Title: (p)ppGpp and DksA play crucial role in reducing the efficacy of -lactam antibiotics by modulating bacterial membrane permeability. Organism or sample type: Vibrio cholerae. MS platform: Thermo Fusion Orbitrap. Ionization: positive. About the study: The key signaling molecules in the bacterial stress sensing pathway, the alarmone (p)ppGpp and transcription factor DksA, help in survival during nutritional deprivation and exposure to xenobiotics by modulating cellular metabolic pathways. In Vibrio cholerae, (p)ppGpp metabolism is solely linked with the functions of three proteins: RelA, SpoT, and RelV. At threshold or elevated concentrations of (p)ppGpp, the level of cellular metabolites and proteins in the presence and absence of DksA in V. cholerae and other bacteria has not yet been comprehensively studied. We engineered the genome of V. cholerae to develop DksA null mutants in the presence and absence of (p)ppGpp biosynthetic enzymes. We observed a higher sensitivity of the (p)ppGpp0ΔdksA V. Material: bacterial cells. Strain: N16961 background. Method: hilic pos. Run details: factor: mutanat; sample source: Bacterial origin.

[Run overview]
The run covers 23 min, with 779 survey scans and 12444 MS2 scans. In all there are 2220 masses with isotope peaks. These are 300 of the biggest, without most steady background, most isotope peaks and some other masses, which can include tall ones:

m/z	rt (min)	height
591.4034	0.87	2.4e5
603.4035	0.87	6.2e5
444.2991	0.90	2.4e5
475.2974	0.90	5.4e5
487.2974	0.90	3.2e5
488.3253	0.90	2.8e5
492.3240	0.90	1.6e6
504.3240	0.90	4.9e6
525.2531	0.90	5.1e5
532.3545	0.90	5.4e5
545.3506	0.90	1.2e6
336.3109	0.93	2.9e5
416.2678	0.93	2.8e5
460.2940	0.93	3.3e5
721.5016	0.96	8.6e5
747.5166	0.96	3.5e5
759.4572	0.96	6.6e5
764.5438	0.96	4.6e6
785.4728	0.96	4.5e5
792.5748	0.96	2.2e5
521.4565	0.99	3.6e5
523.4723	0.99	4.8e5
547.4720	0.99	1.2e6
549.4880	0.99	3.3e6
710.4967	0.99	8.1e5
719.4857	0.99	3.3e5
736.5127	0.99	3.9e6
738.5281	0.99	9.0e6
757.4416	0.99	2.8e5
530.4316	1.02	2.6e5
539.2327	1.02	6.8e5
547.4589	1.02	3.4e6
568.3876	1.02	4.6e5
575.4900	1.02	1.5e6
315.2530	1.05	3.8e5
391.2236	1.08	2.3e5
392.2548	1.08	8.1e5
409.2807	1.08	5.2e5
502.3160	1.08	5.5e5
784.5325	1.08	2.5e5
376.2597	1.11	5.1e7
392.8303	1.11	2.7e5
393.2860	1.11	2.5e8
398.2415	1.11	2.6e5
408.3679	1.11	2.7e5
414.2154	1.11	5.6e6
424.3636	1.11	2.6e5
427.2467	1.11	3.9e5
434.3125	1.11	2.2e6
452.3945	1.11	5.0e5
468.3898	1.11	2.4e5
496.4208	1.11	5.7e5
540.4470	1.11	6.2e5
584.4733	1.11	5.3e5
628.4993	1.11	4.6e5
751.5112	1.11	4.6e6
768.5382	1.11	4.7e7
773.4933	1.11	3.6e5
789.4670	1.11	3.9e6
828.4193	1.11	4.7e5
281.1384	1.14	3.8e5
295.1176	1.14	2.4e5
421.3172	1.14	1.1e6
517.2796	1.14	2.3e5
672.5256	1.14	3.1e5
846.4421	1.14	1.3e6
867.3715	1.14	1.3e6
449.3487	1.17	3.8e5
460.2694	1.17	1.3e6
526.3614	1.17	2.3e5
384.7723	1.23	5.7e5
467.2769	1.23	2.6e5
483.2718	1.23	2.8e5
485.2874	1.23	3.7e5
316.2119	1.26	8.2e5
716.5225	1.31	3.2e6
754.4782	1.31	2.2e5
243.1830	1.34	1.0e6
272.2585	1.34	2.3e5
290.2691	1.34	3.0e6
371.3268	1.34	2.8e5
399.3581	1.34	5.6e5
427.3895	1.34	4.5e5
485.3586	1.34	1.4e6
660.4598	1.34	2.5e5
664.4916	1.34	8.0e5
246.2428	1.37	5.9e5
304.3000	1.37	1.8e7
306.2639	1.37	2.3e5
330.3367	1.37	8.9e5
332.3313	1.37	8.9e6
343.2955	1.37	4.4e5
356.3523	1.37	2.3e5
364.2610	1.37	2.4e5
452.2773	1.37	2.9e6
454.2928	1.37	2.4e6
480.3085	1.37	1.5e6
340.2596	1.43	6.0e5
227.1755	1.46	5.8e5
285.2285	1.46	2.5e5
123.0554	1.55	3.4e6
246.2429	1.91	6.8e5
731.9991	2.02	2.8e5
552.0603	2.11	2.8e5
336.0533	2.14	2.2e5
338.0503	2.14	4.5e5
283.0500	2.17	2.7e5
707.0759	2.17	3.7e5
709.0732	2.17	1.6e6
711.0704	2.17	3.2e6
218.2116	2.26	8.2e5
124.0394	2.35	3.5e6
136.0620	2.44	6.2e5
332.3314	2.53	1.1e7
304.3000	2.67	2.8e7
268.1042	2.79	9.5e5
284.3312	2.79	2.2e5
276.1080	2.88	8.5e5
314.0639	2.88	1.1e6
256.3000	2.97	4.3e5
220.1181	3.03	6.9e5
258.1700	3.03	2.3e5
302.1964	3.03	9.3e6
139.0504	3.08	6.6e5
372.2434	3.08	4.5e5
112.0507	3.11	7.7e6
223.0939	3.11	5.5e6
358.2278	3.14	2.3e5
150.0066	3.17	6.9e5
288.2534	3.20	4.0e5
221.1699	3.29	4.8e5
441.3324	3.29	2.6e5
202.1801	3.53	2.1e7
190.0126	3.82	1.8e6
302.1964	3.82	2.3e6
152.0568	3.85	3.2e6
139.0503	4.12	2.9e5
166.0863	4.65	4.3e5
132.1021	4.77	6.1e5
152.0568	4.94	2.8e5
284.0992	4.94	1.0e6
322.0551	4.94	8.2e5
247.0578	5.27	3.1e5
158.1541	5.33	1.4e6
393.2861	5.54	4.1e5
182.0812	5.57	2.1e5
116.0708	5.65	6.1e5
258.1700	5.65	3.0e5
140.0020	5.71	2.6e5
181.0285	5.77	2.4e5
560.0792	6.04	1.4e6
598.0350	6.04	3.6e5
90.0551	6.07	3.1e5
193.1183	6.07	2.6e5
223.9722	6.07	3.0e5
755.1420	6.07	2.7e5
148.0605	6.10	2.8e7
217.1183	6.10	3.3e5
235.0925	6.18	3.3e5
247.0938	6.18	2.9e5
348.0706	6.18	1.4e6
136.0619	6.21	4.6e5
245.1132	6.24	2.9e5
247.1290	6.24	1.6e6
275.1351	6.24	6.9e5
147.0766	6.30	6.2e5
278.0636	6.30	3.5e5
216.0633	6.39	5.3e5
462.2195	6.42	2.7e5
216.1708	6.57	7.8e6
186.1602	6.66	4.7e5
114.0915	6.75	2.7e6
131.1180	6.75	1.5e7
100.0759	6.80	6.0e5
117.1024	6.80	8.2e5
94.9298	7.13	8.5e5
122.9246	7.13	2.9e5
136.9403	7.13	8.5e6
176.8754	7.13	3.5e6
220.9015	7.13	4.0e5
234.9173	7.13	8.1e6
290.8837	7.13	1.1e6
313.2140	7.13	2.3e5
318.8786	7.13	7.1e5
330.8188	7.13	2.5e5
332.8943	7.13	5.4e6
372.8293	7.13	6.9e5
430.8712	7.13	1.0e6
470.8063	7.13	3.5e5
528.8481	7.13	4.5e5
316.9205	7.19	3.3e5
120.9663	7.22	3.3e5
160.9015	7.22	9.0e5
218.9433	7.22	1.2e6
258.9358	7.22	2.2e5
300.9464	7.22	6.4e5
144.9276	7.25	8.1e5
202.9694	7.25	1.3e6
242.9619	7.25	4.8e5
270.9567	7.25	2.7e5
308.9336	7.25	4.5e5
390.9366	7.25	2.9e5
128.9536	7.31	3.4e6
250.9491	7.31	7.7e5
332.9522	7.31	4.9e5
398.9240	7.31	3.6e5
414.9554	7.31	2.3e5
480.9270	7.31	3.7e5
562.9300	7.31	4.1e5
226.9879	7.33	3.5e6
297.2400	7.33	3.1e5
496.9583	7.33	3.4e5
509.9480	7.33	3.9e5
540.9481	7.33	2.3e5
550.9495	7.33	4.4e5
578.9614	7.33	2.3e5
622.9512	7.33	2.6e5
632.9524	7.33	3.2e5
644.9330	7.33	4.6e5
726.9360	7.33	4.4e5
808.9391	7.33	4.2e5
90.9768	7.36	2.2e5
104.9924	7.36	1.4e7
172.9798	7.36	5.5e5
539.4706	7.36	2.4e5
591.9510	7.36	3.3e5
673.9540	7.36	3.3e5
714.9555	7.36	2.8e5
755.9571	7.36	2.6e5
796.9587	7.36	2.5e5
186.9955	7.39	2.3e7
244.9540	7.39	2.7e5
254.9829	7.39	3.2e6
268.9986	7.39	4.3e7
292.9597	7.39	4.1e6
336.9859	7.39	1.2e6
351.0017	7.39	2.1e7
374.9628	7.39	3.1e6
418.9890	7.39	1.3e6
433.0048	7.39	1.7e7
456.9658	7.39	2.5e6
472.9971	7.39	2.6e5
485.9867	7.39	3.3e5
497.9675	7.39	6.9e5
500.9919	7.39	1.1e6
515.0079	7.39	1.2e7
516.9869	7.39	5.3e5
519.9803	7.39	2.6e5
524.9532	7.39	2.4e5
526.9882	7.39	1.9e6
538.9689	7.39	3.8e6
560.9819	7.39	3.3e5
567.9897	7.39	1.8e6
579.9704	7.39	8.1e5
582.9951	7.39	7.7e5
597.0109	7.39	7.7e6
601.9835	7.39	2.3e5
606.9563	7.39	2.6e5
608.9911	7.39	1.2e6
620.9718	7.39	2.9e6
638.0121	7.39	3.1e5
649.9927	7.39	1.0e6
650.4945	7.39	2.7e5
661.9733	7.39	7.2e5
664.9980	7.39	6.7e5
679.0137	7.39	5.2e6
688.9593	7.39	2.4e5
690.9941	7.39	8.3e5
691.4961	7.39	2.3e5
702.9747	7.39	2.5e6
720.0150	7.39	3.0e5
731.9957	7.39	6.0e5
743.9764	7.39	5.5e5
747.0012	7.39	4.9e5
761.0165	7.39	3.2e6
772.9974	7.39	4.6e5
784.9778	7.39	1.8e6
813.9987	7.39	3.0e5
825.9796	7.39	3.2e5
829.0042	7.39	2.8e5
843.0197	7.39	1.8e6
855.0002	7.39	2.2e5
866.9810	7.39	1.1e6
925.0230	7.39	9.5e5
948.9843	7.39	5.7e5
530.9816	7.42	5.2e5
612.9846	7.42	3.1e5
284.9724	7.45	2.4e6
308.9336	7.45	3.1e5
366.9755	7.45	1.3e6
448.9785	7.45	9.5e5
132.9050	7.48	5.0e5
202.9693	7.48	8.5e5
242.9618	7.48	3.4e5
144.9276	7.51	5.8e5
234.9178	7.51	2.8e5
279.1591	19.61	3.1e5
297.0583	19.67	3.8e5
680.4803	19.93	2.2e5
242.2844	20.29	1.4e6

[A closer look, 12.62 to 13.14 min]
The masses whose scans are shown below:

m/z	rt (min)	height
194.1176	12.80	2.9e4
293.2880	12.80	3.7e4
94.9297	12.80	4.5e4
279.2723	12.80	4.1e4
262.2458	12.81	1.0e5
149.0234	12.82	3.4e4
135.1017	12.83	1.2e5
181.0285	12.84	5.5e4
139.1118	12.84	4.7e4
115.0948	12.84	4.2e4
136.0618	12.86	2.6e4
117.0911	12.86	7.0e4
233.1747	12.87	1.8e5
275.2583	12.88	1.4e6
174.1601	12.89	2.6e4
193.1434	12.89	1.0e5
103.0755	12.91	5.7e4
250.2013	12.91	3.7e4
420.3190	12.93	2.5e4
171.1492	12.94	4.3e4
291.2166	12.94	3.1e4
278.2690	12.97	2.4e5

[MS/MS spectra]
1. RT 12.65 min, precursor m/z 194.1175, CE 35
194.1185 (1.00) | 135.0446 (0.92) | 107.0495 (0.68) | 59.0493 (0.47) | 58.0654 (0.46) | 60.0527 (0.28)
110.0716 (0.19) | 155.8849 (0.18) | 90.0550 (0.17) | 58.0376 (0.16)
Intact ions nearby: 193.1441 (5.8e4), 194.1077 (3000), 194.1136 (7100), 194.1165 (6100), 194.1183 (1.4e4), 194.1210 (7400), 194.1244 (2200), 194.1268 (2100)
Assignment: Ion formula C11H16NO2+; adduct and structure open. (p = 0.99).
Peak formulas, by exact mass:
58.0654 C3H8N+
59.0493 C3H7O+
90.0550 C3H8NO2+
107.0495 C7H7O+ (C4H9NO lost)
135.0446 C8H7O2+ (C3H9N lost)
194.1185 C11H16NO2+ (precursor)
Chance of each structure for C11H15NO2 [M+H]+:
pentyl pyridine-4-carboxylate, CCCCCOC(=O)c1ccncc1, p=0.13
Butyl 4-aminobenzoate, CCCCOC(=O)c1ccc(N)cc1, p=0.05
other, p=0.82

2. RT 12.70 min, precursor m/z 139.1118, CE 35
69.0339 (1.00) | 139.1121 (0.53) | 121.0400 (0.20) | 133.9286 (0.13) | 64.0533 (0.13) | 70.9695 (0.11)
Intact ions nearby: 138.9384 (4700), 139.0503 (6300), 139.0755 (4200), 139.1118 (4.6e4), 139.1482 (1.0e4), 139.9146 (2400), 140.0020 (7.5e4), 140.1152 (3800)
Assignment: Ion formula C9H15O+; adduct and structure open. (p = 1.00).
Peak formulas, by exact mass:
69.0339 C4H5O+ (C5H10 lost)
139.1121 C9H15O+ (precursor)
Chance of each structure for C9H14O [M+H]+:
Isophorone, CC1=CC(=O)CC(C)(C)C1, p=0.34
other, p=0.66

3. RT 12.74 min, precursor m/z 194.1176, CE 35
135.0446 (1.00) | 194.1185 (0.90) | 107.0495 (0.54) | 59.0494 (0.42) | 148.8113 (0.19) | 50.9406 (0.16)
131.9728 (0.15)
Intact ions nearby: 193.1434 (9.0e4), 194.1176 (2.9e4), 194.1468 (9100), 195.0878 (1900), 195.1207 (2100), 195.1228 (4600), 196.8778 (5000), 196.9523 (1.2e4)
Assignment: Ion formula C11H16NO2+; adduct and structure open. (p = 0.98).
Peak formulas, by exact mass:
59.0494 C3H7O+
107.0495 C7H7O+ (C4H9NO lost)
135.0446 C8H7O2+ (C3H9N lost)
194.1185 C11H16NO2+ (precursor)

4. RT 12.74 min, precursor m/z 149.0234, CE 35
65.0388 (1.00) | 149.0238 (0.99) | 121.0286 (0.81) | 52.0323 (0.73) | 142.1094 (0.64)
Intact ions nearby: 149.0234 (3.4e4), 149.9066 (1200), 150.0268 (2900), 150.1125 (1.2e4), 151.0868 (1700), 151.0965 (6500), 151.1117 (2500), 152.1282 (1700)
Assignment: Ion formula C8H5O3+; adduct and structure open. (p = 1.00).
Peak formulas, by exact mass:
65.0388 C5H5+ (C3O3 lost)
121.0286 C7H5O2+ (CO lost)
149.0238 C8H5O3+ (precursor)

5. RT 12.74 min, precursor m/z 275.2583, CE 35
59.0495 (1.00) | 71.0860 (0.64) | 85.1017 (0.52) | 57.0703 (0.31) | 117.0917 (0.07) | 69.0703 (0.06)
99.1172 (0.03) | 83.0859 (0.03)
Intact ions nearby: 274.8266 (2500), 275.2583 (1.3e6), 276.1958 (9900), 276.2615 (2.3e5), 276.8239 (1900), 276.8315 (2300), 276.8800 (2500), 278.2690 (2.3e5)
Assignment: C16H35O3+; most likely C16H34O3 as [M+H]+. No structure assigned. (p = 0.99).
Peak formulas, by exact mass:
57.0703 C4H9+
59.0495 C3H7O+
69.0703 C5H9+
71.0860 C5H11+
85.1017 C6H13+
117.0917 C6H13O2+
Chance of each structure for C16H34O3 [M+H]+:
1-(1-decoxypropan-2-yloxy)propan-2-ol, CCCCCCCCCCOCC(C)OCC(C)O, p=0.11
CC(C)CCCC(C)CCOCC(C)OCC(C)O (in silico), p=0.08
other, p=0.81

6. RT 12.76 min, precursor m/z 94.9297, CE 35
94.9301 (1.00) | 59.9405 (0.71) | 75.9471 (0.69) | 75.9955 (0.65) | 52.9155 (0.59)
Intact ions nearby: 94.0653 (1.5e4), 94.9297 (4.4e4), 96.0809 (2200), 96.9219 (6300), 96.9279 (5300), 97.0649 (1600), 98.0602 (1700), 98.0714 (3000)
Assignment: Reads as inorganic or metal-containing ion. (p = 0.65)

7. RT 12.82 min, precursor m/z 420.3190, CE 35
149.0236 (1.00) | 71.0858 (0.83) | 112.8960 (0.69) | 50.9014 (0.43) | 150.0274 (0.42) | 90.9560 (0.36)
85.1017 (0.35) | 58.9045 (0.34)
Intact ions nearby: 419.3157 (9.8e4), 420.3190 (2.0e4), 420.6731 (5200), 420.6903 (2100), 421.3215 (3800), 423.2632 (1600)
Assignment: Ion formula C26H43O4+; adduct and structure open. The selected precursor is its M+1 isotope peak.

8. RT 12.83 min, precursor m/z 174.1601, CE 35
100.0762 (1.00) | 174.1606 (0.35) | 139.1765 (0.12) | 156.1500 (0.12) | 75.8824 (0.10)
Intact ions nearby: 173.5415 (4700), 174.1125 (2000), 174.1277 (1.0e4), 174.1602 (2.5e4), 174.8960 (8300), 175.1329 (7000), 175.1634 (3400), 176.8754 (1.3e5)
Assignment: C8H20N3O+; most likely C8H19N3O as [M+H]+. No structure assigned. (p = 0.78) Class: Carboxylic acids and derivatives. The spectrum may be mixed.
Peak formulas, by exact mass:
100.0762 C5H10NO+ (C3H10N2 lost)
156.1500 C8H18N3+ (H2O lost)
174.1606 C8H20N3O+ (precursor)
Chance of each structure for C8H19N3O [M+H]+:
N-[3-(3-aminopropylamino)propyl]acetamide, CC(=O)NCCCNCCCN, p=0.15
other, p=0.85

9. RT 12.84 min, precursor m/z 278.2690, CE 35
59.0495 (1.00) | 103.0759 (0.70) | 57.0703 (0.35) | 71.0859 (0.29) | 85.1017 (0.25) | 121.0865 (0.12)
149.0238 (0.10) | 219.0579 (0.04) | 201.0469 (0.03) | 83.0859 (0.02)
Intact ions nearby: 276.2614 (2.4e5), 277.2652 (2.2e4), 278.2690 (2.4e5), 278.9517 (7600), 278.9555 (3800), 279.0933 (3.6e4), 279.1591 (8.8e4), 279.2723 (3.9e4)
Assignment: Tentatively 1-[2-(2-methoxyethoxy)ethoxy]decane, CCCCCCCCCCOCCOCCOC or a related isomer (C15H32O3, [M+NH4]+). (p = 0.52). Class: Organooxygen compounds.
Peak formulas, by exact mass:
57.0703 C4H9+
59.0495 C3H7O+
71.0859 C5H11+
85.1017 C6H13+
103.0759 C5H11O2+
121.0865 C5H13O3+

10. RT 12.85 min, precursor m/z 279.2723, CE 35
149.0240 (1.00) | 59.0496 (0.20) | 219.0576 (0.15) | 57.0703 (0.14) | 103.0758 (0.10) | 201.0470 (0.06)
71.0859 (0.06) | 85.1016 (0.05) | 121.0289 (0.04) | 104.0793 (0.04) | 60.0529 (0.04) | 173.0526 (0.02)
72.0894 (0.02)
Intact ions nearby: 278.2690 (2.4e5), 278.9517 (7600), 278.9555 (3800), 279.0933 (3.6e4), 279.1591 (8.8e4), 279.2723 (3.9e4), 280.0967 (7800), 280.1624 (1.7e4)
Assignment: Ion formula C15H36NO3+; adduct and structure open. The selected precursor is its M+1 isotope peak. The spectrum may be mixed.

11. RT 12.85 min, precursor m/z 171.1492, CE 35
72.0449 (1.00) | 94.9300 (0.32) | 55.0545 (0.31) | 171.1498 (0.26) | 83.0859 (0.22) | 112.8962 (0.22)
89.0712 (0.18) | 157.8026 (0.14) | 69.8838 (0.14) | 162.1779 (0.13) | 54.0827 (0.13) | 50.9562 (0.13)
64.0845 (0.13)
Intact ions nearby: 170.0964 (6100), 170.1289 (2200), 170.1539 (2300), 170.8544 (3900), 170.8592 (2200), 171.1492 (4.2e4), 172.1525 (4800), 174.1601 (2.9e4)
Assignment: C9H19N2O+; most likely C9H18N2O as [M+H]+. No structure assigned. This scan alone may not settle the call. (p = 0.92).
Peak formulas, by exact mass:
55.0545 C4H7+
72.0449 C3H6NO+ (C6H13N lost)
83.0859 C6H11+ (C3H8N2O lost)
89.0712 C3H9N2O+ (C6H10 lost)
171.1498 C9H19N2O+ (precursor)
Chance of each structure for C9H18N2O [M+H]+:
3-Cyclohexyl-1,1-dimethylurea, CN(C)C(=O)NC1CCCCC1, p=0.42
N,N,4,4,6-pentamethyl-5,6-dihydro-1,3-oxazin-2-amine, CC1CC(C)(C)N=C(N(C)C)O1, p=0.03
other, p=0.55

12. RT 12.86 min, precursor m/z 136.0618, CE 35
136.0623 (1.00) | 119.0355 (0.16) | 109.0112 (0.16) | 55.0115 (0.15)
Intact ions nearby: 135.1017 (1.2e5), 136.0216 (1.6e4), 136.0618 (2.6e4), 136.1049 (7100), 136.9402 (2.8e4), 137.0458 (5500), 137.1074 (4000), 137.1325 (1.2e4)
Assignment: Ion formula C5H6N5+; adduct and structure open. The spectrum may be mixed.

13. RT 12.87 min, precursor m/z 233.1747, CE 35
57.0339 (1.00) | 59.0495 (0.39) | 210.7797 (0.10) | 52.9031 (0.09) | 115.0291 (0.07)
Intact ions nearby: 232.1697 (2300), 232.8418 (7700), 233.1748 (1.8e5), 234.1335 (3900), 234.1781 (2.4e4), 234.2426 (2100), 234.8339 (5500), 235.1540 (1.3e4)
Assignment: Ion formula probably C12H25O4+. (p = 0.83).
Peak formulas, by exact mass:
57.0339 C3H5O+
59.0495 C3H7O+

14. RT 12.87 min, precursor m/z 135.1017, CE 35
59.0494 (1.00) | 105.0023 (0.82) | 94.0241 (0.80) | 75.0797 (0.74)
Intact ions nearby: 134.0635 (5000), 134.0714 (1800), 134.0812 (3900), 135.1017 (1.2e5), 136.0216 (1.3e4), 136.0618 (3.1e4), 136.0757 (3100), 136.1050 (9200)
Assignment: C6H15O3+; most likely C6H14O3 as [M+H]+. No structure assigned.

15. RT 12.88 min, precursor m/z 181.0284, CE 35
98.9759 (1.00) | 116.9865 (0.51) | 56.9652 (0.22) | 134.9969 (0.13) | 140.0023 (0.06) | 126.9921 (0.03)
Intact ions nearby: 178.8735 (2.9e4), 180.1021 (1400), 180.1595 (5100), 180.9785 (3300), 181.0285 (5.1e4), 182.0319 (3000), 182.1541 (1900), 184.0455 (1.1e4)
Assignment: Reads as inorganic or metal-containing ion. (p = 0.80)

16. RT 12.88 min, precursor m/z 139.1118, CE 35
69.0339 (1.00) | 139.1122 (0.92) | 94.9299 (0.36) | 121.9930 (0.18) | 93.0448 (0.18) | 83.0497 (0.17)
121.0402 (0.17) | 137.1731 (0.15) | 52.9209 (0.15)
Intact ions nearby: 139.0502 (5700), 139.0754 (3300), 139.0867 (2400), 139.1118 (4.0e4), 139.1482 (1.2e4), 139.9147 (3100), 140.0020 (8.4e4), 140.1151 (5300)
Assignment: Ion formula C9H15O+; adduct and structure open. This scan alone may not settle the call.

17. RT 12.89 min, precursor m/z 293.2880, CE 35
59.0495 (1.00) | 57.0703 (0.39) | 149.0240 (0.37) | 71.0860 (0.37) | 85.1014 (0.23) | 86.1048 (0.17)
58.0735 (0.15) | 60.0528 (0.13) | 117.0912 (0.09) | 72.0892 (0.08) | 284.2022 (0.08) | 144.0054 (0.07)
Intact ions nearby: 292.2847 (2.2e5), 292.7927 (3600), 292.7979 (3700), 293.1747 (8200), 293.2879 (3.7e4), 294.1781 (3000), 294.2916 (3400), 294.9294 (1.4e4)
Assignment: C16H38NO3+; most likely C16H34O3 as [M+NH4]+. No structure assigned. The selected precursor is its M+1 isotope peak. (p = 0.89)

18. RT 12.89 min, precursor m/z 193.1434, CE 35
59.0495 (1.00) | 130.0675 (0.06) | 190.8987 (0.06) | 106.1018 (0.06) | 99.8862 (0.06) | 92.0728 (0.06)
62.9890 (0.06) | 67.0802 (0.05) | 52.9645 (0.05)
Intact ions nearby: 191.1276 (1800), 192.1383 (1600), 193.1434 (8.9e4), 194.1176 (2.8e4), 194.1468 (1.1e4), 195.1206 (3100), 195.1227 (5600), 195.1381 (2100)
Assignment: Ion formula probably C9H21O4+. (p = 0.71).
Peak formulas, by exact mass:
59.0495 C3H7O+

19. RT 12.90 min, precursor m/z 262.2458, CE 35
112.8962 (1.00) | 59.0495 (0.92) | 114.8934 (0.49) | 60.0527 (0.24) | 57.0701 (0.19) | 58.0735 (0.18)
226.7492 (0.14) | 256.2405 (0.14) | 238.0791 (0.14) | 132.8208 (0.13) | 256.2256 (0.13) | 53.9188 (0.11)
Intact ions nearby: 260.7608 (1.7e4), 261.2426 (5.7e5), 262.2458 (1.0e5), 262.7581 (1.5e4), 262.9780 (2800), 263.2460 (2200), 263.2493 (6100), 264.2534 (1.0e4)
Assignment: Ion formula C15H33O3+; adduct and structure open. The selected precursor is its M+1 isotope peak.

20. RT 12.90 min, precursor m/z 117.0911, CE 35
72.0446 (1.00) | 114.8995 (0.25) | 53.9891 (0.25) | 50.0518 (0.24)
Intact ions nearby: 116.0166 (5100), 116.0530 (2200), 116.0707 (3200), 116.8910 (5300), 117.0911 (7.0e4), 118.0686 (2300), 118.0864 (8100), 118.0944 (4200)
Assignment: C6H13O2+; most likely C6H12O2 as [M+H]+. No structure assigned. Some main peaks are unassigned, so the spectrum may be mixed.

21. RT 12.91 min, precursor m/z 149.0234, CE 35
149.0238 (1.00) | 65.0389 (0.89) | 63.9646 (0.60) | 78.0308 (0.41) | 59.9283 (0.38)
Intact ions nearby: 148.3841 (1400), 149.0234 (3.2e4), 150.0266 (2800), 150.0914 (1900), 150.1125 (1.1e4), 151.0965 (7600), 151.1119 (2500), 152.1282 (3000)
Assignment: Ion formula C8H5O3+; adduct and structure open.

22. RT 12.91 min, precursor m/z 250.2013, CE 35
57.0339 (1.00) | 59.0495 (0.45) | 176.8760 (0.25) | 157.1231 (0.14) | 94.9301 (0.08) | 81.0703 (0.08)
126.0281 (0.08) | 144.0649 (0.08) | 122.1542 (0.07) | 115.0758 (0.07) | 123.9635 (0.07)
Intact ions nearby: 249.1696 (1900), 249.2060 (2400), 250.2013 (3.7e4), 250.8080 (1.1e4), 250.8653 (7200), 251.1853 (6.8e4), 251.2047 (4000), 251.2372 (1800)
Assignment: Ion formula probably C12H28NO4+. (p = 0.67).
Peak formulas, by exact mass:
57.0339 C3H5O+
59.0495 C3H7O+
81.0703 C6H9+
115.0758 C6H11O2+
157.1231 C9H17O2+
Chance of each structure for C12H24O4 [M+NH4]+:
C=CCOCC(C)OCC(C)OCC(C)O, p=0.31
2-[2-(2-prop-2-enoxypropoxy)propoxy]propan-1-ol, C=CCOC(C)COC(C)COC(C)CO, p=0.05
other, p=0.64

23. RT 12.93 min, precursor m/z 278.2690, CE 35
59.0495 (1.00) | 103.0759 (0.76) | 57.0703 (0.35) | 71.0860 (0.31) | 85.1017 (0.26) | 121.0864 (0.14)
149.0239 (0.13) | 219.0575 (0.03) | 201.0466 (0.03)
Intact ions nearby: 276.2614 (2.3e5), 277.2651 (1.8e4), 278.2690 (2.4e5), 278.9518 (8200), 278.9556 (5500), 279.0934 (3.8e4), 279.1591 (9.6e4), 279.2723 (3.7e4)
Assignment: Tentatively 1-[2-(2-methoxyethoxy)ethoxy]decane, CCCCCCCCCCOCCOCCOC or a related isomer (C15H32O3, [M+NH4]+). (p = 0.52). Class: Organooxygen compounds.
Peak formulas, by exact mass:
57.0703 C4H9+
59.0495 C3H7O+
71.0860 C5H11+
85.1017 C6H13+
103.0759 C5H11O2+
121.0864 C5H13O3+

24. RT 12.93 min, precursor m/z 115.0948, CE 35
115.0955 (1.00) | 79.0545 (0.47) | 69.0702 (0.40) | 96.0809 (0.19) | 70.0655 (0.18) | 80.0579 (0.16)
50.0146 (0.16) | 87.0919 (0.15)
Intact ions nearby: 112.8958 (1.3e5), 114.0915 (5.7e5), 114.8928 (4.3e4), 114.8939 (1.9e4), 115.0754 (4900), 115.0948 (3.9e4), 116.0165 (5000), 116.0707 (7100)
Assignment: [M+H]+ of C6H11NO; best candidate, uncertain: Caprolactam, OC1=NCCCCC1. The selected precursor is its M+1 isotope peak. (p = 0.67) The spectrum may be mixed.

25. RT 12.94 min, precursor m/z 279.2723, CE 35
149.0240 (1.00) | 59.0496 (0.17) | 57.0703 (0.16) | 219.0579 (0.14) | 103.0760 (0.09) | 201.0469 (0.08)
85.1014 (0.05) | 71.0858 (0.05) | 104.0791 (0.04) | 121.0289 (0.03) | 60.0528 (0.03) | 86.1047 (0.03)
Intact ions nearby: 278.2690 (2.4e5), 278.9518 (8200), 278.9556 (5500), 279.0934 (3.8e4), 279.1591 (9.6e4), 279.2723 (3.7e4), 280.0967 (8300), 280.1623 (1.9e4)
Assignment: Ion formula C15H36NO3+; adduct and structure open. The selected precursor is its M+1 isotope peak. The spectrum may be mixed.

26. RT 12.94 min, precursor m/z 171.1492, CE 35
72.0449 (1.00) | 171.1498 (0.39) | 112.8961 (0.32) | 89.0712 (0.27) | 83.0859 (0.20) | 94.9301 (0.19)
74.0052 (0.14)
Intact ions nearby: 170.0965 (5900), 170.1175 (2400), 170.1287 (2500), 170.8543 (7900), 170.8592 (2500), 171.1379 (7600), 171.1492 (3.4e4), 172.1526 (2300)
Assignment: [M+H]+ of C9H18N2O; best candidate, uncertain: 3-Cyclohexyl-1,1-dimethylurea, CN(C)C(=O)NC1CCCCC1. (p = 0.60).
Peak formulas, by exact mass:
72.0449 C3H6NO+ (C6H13N lost)
83.0859 C6H11+ (C3H8N2O lost)
89.0712 C3H9N2O+ (C6H10 lost)
171.1498 C9H19N2O+ (precursor)
Chance of each structure for C9H18N2O [M+H]+:
3-Cyclohexyl-1,1-dimethylurea, CN(C)C(=O)NC1CCCCC1, p=0.60
N,N,4,4,6-pentamethyl-5,6-dihydro-1,3-oxazin-2-amine, CC1CC(C)(C)N=C(N(C)C)O1, p=0.05
other, p=0.35

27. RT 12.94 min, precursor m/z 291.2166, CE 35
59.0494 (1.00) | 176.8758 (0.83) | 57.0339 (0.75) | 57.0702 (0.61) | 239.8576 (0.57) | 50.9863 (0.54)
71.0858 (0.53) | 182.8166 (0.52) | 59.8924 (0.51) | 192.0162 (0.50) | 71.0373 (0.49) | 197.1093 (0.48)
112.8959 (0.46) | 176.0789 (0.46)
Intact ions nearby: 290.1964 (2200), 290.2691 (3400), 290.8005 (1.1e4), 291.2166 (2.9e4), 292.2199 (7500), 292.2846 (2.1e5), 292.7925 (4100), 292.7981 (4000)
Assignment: Ion formula probably C15H31O5+. Some main peaks are unassigned, so the spectrum may be mixed.

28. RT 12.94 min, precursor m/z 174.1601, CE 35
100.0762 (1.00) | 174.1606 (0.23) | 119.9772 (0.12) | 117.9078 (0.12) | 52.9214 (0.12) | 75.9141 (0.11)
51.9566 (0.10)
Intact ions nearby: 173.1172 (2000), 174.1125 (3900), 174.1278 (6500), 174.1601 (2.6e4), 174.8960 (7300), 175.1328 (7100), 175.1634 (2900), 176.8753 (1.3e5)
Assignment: Ion formula C8H20N3O+; adduct and structure open. This scan alone may not settle the call. (p = 0.95).
Peak formulas, by exact mass:
100.0762 C5H10NO+ (C3H10N2 lost)
174.1606 C8H20N3O+ (precursor)
Chance of each structure for C8H19N3O [M+H]+:
N-[2-[2-aminoethyl(methyl)amino]ethyl]-N-methylacetamide, CC(=O)N(C)CCN(C)CCN, p=0.09
N-[3-(3-aminopropylamino)propyl]acetamide, CC(=O)NCCCNCCCN, p=0.03
other, p=0.88

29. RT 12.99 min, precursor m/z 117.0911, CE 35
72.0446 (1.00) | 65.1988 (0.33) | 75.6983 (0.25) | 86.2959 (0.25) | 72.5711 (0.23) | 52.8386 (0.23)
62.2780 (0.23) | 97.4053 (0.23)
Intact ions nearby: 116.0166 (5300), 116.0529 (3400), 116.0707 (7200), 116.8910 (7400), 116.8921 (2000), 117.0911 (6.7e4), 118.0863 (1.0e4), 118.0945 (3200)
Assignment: Ion formula C6H13O2+; adduct and structure open. This scan alone may not settle the call. Some main peaks are unassigned, so the spectrum may be mixed.

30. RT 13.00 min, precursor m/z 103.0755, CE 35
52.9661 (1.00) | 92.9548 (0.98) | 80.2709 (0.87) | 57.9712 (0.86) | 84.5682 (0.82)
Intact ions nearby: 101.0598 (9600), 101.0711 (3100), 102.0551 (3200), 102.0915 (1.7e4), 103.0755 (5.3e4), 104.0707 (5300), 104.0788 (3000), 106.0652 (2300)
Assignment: Ion formula C5H11O2+; adduct and structure open. May be an in-source fragment. Some main peaks are unassigned, so the spectrum may be mixed.

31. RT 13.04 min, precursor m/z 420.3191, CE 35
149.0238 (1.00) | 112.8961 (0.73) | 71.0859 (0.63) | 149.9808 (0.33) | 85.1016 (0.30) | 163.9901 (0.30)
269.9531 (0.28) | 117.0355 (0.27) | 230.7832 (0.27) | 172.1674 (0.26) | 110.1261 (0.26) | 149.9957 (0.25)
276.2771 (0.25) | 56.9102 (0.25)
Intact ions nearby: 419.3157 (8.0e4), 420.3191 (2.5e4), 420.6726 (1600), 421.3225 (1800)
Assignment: Ion formula C26H43O4+; adduct and structure open. The selected precursor is its M+1 isotope peak.

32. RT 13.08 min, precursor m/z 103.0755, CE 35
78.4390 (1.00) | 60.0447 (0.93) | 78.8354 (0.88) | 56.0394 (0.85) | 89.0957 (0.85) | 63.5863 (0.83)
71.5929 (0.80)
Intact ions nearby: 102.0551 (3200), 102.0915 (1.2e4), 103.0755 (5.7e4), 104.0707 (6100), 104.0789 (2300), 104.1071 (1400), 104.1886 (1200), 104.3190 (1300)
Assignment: Ion formula C5H11O2+; adduct and structure open. May be an in-source fragment. Some main peaks are unassigned, so the spectrum may be mixed.

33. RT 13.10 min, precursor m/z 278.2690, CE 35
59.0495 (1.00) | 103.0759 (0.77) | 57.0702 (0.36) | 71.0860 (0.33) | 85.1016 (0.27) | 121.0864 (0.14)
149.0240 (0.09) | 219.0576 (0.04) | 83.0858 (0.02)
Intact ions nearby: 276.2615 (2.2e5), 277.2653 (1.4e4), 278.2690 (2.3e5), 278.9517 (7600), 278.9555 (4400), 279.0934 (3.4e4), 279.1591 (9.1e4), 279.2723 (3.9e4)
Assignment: Tentatively 1-[2-(2-methoxyethoxy)ethoxy]decane, CCCCCCCCCCOCCOCCOC or a related isomer (C15H32O3, [M+NH4]+). (p = 0.52). Class: Organooxygen compounds.
Peak formulas, by exact mass:
57.0702 C4H9+
59.0495 C3H7O+
71.0860 C5H11+
85.1016 C6H13+
103.0759 C5H11O2+
121.0864 C5H13O3+

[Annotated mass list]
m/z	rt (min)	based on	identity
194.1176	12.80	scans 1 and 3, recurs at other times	C11H16NO2+ (perhaps background, or a peak's tail)
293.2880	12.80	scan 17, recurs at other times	perhaps an isotope peak of C16H38NO3+ (perhaps background, or a peak's tail)
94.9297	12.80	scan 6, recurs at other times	probably an inorganic or metal-containing ion (perhaps background, or a peak's tail)
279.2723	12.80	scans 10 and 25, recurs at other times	perhaps an isotope peak of C15H36NO3+ (perhaps background, or a peak's tail)
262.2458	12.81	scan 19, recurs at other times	perhaps an isotope peak of C15H33O3+ (perhaps background, or a peak's tail)
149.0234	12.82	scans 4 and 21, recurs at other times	C8H5O3+ (perhaps background, or a peak's tail)
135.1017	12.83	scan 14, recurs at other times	probably C6H14O3 [M+H]+ (perhaps background, or a peak's tail)
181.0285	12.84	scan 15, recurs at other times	probably an inorganic or metal-containing ion (perhaps background, or a peak's tail)
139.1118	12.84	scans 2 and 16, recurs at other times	C9H15O+ (perhaps background, or a peak's tail)
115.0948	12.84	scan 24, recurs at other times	perhaps an isotope peak of C6H12NO+ (perhaps background, or a peak's tail)
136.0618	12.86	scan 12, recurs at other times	probably C5H6N5+ (the spectrum may be mixed) (perhaps background, or a peak's tail)
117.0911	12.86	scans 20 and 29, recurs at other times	probably C6H12O2 [M+H]+ (the spectrum may be mixed) (perhaps background, or a peak's tail)
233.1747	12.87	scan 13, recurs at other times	tentatively C12H25O4+ (perhaps background, or a peak's tail)
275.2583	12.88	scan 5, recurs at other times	probably C16H34O3 [M+H]+ (perhaps background, or a peak's tail)
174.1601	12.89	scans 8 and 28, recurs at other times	probably C8H19N3O [M+H]+ (the spectrum may be mixed) (perhaps background, or a peak's tail)
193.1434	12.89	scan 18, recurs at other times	tentatively C9H21O4+ (perhaps background, or a peak's tail)
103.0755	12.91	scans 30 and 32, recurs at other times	probably C5H11O2+ (the spectrum may be mixed) (perhaps background, or a peak's tail)
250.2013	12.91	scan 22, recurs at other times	tentatively C12H28NO4+ (perhaps background, or a peak's tail)
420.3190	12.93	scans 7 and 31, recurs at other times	perhaps an isotope peak of C26H43O4+ (perhaps background, or a peak's tail)
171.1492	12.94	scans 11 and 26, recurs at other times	tentatively 3-Cyclohexyl-1,1-dimethylurea, C9H18N2O [M+H]+ (perhaps background, or a peak's tail)
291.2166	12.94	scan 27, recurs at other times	tentatively C15H31O5+ (the spectrum may be mixed) (perhaps background, or a peak's tail)
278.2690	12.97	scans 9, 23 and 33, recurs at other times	tentatively 1-[2-(2-methoxyethoxy)ethoxy]decane or an isomer, C15H32O3 [M+NH4]+, usually a lab contaminant (perhaps background, or a peak's tail)